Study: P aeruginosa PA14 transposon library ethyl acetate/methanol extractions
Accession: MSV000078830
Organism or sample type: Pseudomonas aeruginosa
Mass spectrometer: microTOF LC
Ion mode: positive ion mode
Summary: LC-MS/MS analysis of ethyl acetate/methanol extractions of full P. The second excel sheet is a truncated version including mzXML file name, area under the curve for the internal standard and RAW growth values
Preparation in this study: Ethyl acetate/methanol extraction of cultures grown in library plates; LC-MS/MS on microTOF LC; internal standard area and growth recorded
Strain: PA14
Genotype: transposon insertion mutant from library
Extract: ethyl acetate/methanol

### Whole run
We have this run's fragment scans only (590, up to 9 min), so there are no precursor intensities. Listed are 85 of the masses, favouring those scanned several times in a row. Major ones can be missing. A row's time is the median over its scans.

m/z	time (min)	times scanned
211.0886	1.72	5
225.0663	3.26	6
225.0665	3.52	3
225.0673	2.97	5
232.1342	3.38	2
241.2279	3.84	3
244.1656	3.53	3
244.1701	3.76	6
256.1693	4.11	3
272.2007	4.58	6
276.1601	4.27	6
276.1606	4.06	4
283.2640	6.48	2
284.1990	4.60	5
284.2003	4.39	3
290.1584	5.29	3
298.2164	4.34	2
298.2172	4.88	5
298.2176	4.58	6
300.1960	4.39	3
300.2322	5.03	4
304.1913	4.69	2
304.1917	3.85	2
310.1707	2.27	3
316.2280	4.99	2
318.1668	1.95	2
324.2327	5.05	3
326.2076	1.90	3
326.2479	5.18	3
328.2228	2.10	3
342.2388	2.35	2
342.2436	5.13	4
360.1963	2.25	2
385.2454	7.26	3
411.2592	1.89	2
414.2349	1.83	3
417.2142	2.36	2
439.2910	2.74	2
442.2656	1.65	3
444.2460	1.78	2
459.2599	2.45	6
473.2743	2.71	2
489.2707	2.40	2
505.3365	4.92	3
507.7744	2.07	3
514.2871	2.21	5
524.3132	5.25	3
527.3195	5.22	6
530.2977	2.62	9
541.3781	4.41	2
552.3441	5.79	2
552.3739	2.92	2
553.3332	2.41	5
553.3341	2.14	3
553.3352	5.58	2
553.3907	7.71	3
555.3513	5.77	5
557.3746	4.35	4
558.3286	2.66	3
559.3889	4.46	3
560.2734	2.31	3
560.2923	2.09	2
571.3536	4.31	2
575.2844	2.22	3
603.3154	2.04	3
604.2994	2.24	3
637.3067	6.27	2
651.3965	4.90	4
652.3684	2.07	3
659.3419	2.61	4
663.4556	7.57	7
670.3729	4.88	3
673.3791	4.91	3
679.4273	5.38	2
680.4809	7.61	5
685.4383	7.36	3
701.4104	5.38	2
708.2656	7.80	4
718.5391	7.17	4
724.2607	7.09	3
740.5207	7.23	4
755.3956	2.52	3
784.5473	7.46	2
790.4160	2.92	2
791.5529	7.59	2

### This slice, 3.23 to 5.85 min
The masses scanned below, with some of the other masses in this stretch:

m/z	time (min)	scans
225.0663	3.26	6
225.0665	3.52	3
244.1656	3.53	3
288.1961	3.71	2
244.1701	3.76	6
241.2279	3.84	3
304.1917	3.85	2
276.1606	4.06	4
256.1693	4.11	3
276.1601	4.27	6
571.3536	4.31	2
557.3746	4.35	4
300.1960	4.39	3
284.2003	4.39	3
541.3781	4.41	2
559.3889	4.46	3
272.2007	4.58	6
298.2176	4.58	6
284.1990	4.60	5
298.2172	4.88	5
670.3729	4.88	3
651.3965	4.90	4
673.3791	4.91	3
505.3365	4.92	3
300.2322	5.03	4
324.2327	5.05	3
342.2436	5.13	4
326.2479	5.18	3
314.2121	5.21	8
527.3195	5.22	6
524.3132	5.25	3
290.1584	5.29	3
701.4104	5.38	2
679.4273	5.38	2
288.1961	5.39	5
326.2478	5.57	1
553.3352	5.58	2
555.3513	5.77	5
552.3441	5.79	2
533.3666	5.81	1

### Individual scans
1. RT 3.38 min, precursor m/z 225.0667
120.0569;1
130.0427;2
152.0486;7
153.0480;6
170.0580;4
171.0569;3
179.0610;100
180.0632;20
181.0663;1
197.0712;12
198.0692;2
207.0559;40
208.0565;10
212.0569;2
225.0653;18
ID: Peaks explained: 207.0559 C13H7N2O+, 197.0712 C12H9N2O+, 179.0610 C12H7N2+, 170.0580 C11H8NO+, 152.0486 C11H6N+. phenazine-1-carboxylic acid, O=C(O)c1cccc2nc3ccccc3nc12; C13H8N2O2, [M+H]+. No standard was run. Estimated probability 0.95. Class: Diazanaphthalenes.
Structure candidates for C13H8N2O2 [M+H]+, most likely first: phenazine-1-carboxylic acid, O=C(O)c1cccc2nc3ccccc3nc12 0.95; not listed 0.05

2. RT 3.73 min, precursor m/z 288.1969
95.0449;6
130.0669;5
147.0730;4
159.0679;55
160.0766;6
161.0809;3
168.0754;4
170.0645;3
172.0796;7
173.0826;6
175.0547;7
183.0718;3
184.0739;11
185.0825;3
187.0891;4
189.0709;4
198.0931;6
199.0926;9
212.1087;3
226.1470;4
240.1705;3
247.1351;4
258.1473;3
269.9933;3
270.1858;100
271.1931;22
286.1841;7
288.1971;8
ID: The ion is C18H26NO2+. Estimated probability 1.00.

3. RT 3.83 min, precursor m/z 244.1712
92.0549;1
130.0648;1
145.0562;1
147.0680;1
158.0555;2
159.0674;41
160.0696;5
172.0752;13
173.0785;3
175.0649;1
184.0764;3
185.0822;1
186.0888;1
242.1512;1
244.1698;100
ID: HHQ, CCCCCCCc1cc(=O)c2ccccc2[nH]1; C16H21NO, [M+H]+. No standard was run. Estimated probability 0.99.
Structure candidates for C16H21NO [M+H]+, most likely first: HHQ, CCCCCCCc1cc(=O)c2ccccc2[nH]1 0.99; not listed 0.01

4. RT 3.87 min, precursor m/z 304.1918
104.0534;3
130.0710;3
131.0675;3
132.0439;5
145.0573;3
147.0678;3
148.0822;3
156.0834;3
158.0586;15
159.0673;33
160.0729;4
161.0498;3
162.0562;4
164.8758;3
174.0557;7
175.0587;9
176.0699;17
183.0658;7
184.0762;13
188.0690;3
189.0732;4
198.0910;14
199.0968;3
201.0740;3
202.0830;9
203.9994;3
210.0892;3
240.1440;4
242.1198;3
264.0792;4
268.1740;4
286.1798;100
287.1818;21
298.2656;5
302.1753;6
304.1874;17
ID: Fragment formulas: 286.1798 C18H24NO2+, 176.0699 C10H10NO2+, 174.0557 C10H8NO2+, 158.0586 C10H8NO+, 132.0439 C8H6NO+. The ion is C18H26NO3+. Estimated probability 1.00.

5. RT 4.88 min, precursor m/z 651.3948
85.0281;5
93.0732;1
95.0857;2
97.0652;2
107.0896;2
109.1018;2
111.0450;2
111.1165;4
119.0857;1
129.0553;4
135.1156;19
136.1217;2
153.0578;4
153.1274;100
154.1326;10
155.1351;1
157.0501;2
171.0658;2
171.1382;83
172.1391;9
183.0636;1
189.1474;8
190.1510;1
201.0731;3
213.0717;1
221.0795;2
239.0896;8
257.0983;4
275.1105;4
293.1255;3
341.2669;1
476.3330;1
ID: The ion is C32H59O13+. Estimated probability 1.00.

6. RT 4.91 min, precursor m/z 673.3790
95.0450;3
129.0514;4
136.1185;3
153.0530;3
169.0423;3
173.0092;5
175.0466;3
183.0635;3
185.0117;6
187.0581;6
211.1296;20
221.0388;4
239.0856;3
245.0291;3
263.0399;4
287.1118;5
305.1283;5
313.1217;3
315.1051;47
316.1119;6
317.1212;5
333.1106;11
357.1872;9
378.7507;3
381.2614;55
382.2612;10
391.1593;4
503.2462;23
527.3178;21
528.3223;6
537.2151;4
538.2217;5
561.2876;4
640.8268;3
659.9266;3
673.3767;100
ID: Losses from the precursor: C6H10O4 to 527.3178. [M+Na]+ of C32H58O13; a weak lead is Rha-Rha-C10-C10, CCCCCCCC(CC(=O)O)OC(=O)CC(CCCCCCC)OC1OC(C)C(O)C(O)C1OC1OC(C)C(O)C(O)C1O or something close to it. Estimated probability 0.63.

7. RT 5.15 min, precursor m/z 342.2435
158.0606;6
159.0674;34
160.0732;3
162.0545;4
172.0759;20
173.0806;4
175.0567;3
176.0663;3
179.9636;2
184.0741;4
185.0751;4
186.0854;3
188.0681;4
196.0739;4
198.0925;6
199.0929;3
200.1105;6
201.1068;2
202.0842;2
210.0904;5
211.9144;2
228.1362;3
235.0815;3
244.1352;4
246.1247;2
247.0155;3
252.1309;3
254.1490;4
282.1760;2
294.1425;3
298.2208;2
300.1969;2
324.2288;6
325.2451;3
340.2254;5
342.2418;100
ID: Peaks explained: 324.2288 C22H30NO+, 172.0759 C11H10NO+, 158.0606 C10H8NO+. Likely formula C22H31NO2 ([M+H]+, ion C22H32NO2+). Estimated probability 0.90.

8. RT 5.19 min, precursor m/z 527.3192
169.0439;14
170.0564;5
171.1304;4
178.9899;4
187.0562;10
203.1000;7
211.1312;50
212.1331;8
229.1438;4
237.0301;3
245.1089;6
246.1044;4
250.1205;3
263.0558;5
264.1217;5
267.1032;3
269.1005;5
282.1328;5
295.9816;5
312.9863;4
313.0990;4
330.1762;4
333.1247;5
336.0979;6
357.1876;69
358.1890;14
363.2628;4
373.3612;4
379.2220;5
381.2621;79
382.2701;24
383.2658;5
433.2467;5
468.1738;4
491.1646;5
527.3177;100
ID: Losses from the precursor: C6H10O4 to 381.2621. [M+Na]+ of C26H48O9; probably Rha-C10-C10, CCCCCCCC(CC(=O)O)OC(=O)CC(CCCCCCC)OC1OC(C)C(O)C(O)C1O or a near isomer. Estimated probability 0.77.

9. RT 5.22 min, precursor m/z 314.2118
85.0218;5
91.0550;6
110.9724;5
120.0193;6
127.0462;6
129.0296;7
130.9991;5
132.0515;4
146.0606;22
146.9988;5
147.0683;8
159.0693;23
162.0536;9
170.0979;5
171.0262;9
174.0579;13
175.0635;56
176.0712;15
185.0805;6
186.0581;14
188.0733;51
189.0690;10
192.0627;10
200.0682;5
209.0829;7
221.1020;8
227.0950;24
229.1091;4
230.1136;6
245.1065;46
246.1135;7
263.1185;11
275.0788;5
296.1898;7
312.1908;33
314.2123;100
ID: Tentative composition C20H28NO2+. This scan alone may not settle the call.

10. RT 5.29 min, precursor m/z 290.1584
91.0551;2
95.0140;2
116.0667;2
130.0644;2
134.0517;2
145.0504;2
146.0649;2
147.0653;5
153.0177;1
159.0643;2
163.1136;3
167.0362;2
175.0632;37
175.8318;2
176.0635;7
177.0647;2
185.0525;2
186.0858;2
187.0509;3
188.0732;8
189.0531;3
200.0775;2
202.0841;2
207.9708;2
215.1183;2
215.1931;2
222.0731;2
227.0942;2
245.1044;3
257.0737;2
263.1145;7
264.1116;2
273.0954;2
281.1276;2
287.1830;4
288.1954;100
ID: Tentative composition C14H20N5O2+. Much of the strong signal is not assigned to this ion.

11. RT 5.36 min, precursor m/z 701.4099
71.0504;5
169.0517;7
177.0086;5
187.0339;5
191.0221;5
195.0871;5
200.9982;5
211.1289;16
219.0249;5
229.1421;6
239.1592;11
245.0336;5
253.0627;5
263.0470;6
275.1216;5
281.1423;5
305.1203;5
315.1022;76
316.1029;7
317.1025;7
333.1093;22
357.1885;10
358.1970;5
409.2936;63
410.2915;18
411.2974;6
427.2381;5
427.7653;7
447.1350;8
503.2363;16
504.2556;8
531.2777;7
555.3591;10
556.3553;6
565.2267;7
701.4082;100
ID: Tentative composition C34H62NaO13+. Estimated probability 0.58.
Structure candidates for C34H62O13 [M+Na]+, most likely first: CCCCCCCCCC(CC(=O)O)OC(=O)CC(CCCCCCC)OC1OC(C)C(O)C(O)C1OC1OC(C)C(O)C(O)C1O 0.14; CCCCCCCCCC(CC(=O)O)OC(=O)CC(CCCCCCC)OC1OC(C)C(O)C(O)C1(O)C1OC(C)C(O)C(O)C1O 0.05; CCCCCCCCCC(CC(=O)OC(CCCCCCC)CC(=O)O)OC1OC(C)C(O)C(O)C1OC1OC(C)C(O)C(O)C1O 0.04; CCCCCCCCCC(CC(=O)O)OC(=O)CC(CCCCCCC)OC1OC(C)C(O)C(OC2OC(C)C(O)C(O)C2O)C1O 0.03; not listed 0.74

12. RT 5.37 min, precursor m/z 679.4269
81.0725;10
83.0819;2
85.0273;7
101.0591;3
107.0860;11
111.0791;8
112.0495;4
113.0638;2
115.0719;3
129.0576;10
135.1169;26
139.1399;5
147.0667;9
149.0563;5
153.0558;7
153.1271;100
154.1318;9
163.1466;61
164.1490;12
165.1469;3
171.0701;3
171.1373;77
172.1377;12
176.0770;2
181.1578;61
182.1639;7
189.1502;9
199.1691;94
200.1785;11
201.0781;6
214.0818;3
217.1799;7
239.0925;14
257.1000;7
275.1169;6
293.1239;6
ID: [M+H]+ of C34H62O13; a weak lead is CCCCCCCCCC(CC(=O)O)OC(=O)CC(CCCCCCC)OC1OC(C)C(O)C(O)C1OC1OC(C)C(O)C(O)C1O or something close to it. Estimated probability 0.52. Class: Fatty Acyls.
Structure candidates for C34H62O13 [M+H]+, most likely first: CCCCCCCCCC(CC(=O)O)OC(=O)CC(CCCCCCC)OC1OC(C)C(O)C(O)C1OC1OC(C)C(O)C(O)C1O 0.16; CCCCCCCCCC(CC(=O)OC(CCCCCCC)CC(=O)O)OC1OC(C)C(O)C(O)C1OC1OC(C)C(O)C(O)C1O 0.14; CCCCCCCCCC(CC(=O)O)OC(=O)CC(CCCCCCC)OC1OC(C)C(O)C(OC2OC(C)C(O)C(O)C2O)C1O 0.04; not listed 0.66

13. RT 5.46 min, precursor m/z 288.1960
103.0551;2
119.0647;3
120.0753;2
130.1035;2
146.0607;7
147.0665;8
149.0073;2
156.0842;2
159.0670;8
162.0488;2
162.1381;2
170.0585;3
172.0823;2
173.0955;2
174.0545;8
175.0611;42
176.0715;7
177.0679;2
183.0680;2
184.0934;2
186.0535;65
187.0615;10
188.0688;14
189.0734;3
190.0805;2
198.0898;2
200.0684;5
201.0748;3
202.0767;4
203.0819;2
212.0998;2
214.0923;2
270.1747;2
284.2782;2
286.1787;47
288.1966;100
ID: The ion is C18H26NO2+.

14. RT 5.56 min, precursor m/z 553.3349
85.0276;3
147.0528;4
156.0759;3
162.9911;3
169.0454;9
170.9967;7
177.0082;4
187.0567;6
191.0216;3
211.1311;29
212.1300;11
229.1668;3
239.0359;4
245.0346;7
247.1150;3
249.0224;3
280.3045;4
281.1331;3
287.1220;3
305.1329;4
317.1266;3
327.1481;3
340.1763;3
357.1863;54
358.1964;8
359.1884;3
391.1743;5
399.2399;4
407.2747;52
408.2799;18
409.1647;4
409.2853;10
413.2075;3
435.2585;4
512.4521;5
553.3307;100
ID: Fragments: 357.1863 C16H30NaO7+, 187.0567 C6H12NaO5+, 169.0454 C6H10NaO4+. Likely formula C28H50O9 ([M+Na]+, ion C28H50NaO9+). Estimated probability 0.93. Class: Fatty Acyls.
Structure candidates for C28H50O9 [M+Na]+, most likely first: CCCCCCC=CCC(CC(=O)OC(CCCCCCC)CC(=O)O)OC1OC(C)C(O)C(O)C1O 0.12; CCCCCCCC=CC(CC(=O)O)OC(=O)CC(CCCCCCC)OC1OC(C)C(O)C(O)C1O (in silico) 0.11; not listed 0.77

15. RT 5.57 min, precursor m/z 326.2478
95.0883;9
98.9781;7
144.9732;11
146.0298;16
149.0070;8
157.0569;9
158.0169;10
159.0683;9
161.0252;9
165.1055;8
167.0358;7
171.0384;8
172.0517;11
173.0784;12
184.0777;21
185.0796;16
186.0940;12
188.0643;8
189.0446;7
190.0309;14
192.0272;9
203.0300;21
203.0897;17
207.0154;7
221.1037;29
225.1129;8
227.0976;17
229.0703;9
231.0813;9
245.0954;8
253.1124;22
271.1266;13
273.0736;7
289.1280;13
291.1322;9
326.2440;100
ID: Tentative composition C22H32NO+. This scan alone may not settle the call. Much of the strong signal is not assigned to this ion.

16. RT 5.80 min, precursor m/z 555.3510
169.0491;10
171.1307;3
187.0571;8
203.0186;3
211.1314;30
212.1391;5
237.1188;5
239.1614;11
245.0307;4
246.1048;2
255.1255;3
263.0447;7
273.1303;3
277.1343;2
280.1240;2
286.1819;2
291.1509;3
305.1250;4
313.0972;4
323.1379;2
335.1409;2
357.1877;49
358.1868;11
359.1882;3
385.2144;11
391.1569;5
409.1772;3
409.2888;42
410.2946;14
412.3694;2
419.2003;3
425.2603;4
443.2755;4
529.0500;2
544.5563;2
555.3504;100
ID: Losses from the precursor: C6H10O4 to 409.2888. [M+Na]+ of C28H52O9; a weak lead is CCCCCCCCCC(CC(=O)O)OC(=O)CC(CCCCCCC)OC1OC(C)C(O)C(O)C1O or something close to it. Estimated probability 0.51.
Structure candidates for C28H52O9 [M+Na]+, most likely first: CCCCCCCCCC(CC(=O)O)OC(=O)CC(CCCCCCC)OC1OC(C)C(O)C(O)C1O 0.40; CCCCCCCCCC(CC(=O)OC(CCCCCCC)CC(=O)O)OC1OC(C)C(O)C(O)C1O 0.15; not listed 0.45

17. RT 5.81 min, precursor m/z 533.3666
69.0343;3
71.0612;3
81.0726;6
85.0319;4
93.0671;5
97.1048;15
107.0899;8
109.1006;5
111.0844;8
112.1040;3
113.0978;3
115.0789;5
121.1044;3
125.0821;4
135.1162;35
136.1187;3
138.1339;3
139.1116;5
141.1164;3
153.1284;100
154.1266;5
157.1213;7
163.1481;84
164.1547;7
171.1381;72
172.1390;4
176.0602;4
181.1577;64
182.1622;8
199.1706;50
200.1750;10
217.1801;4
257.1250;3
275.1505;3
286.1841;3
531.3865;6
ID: Appears at about the same time as scan 16, and the two masses fit one molecule, C28H52O9, as [M+Na]+ there and [M+H]+ here. Going by this scan only: Fragment formulas: 171.1381 C10H19O2+, 163.1481 C12H19+, 153.1284 C10H17O+. [M+H]+ of C28H52O9; a weak lead is CCCCCCCCCC(CC(=O)OC(CCCCCCC)CC(=O)O)OC1OC(C)C(O)C(O)C1O or something close to it. Estimated probability 0.52. Class: Fatty Acyls.
Structure candidates for C28H52O9 [M+H]+, most likely first: CCCCCCCCCC(CC(=O)OC(CCCCCCC)CC(=O)O)OC1OC(C)C(O)C(O)C1O 0.26; CCCCCCCCCC(CC(=O)O)OC(=O)CC(CCCCCCC)OC1OC(C)C(O)C(O)C1O 0.18; not listed 0.56

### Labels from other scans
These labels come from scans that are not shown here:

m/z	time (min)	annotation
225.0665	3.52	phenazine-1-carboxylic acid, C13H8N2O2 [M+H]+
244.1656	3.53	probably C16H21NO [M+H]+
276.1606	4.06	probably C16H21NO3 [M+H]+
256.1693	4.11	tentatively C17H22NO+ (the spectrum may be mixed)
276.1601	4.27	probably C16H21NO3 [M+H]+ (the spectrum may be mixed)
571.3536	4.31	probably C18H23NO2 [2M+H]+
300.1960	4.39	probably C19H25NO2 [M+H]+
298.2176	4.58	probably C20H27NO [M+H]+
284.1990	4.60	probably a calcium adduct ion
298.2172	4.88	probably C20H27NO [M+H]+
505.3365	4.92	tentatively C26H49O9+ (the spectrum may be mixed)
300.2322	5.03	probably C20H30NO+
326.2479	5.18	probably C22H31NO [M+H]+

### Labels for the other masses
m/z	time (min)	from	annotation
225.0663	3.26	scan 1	phenazine-1-carboxylic acid, C13H8N2O2 [M+H]+
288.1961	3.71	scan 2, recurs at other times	C18H26NO2+ (perhaps background, or a peak's tail)
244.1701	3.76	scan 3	HHQ, C16H21NO [M+H]+
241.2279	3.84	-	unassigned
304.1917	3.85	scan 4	C18H26NO3+
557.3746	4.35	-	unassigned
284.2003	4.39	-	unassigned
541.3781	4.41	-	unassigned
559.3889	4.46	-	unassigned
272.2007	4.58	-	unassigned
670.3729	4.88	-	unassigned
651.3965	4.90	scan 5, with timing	probably [M+H]+ of the molecule that gives 673.3791 (tentatively Rha-Rha-C10-C10 or an isomer)
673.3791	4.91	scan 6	tentatively Rha-Rha-C10-C10 or an isomer, C32H58O13 [M+Na]+
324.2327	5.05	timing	probably [M+H-H2O]+ of the molecule that gives 342.2436 (C22H31NO2)
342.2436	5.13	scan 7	probably C22H31NO2 [M+H]+
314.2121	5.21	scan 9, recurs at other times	tentatively C20H28NO2+ (perhaps background, or a peak's tail)
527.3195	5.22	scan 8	likely Rha-C10-C10 or an isomer, C26H48O9 [M+Na]+
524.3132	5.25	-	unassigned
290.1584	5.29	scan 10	tentatively C14H20N5O2+ (the spectrum may be mixed)
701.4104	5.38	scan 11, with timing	probably [M+Na]+ of the molecule that gives 679.4273 (C34H62O13)
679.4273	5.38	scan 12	tentatively CCCCCCCCCC(CC(=O)O)OC(=O)CC(CCCCCCC)OC1OC(C)C(O)C(O)C1OC1OC(C)C(O)C(O)C1O or an isomer, C34H62O13 [M+H]+
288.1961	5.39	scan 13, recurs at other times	probably C18H26NO2+ (perhaps background, or a peak's tail)
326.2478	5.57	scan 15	tentatively C22H32NO+ (the spectrum may be mixed)
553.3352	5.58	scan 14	probably C28H50O9 [M+Na]+
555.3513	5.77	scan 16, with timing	tentatively CCCCCCCCCC(CC(=O)O)OC(=O)CC(CCCCCCC)OC1OC(C)C(O)C(O)C1O or an isomer, C28H52O9 [M+Na]+, though it may just be [M+Na]+ of the molecule that gives 533.3666 (C28H52O9)
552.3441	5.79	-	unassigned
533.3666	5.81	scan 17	tentatively CCCCCCCCCC(CC(=O)OC(CCCCCCC)CC(=O)O)OC1OC(C)C(O)C(O)C1O or an isomer, C28H52O9 [M+H]+

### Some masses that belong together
- At 4.91 min, 2 masses probably come from one molecule, tentatively Rha-Rha-C10-C10 or an isomer (C32H58O13): 673.3791 [M+Na]+ and 651.3965 [M+H]+.
- At 5.13 min, 2 masses probably come from one molecule, C22H31NO2: 342.2436 [M+H]+ and 324.2327 [M+H-H2O]+.
- At 5.38 min, 2 masses probably come from one molecule, tentatively CCCCCCCCCC(CC(=O)O)OC(=O)CC(CCCCCCC)OC1OC(C)C(O)C(O)C1OC1OC(C)C(O)C(O)C1O or an isomer (C34H62O13): 679.4273 [M+H]+ and 701.4104 [M+Na]+.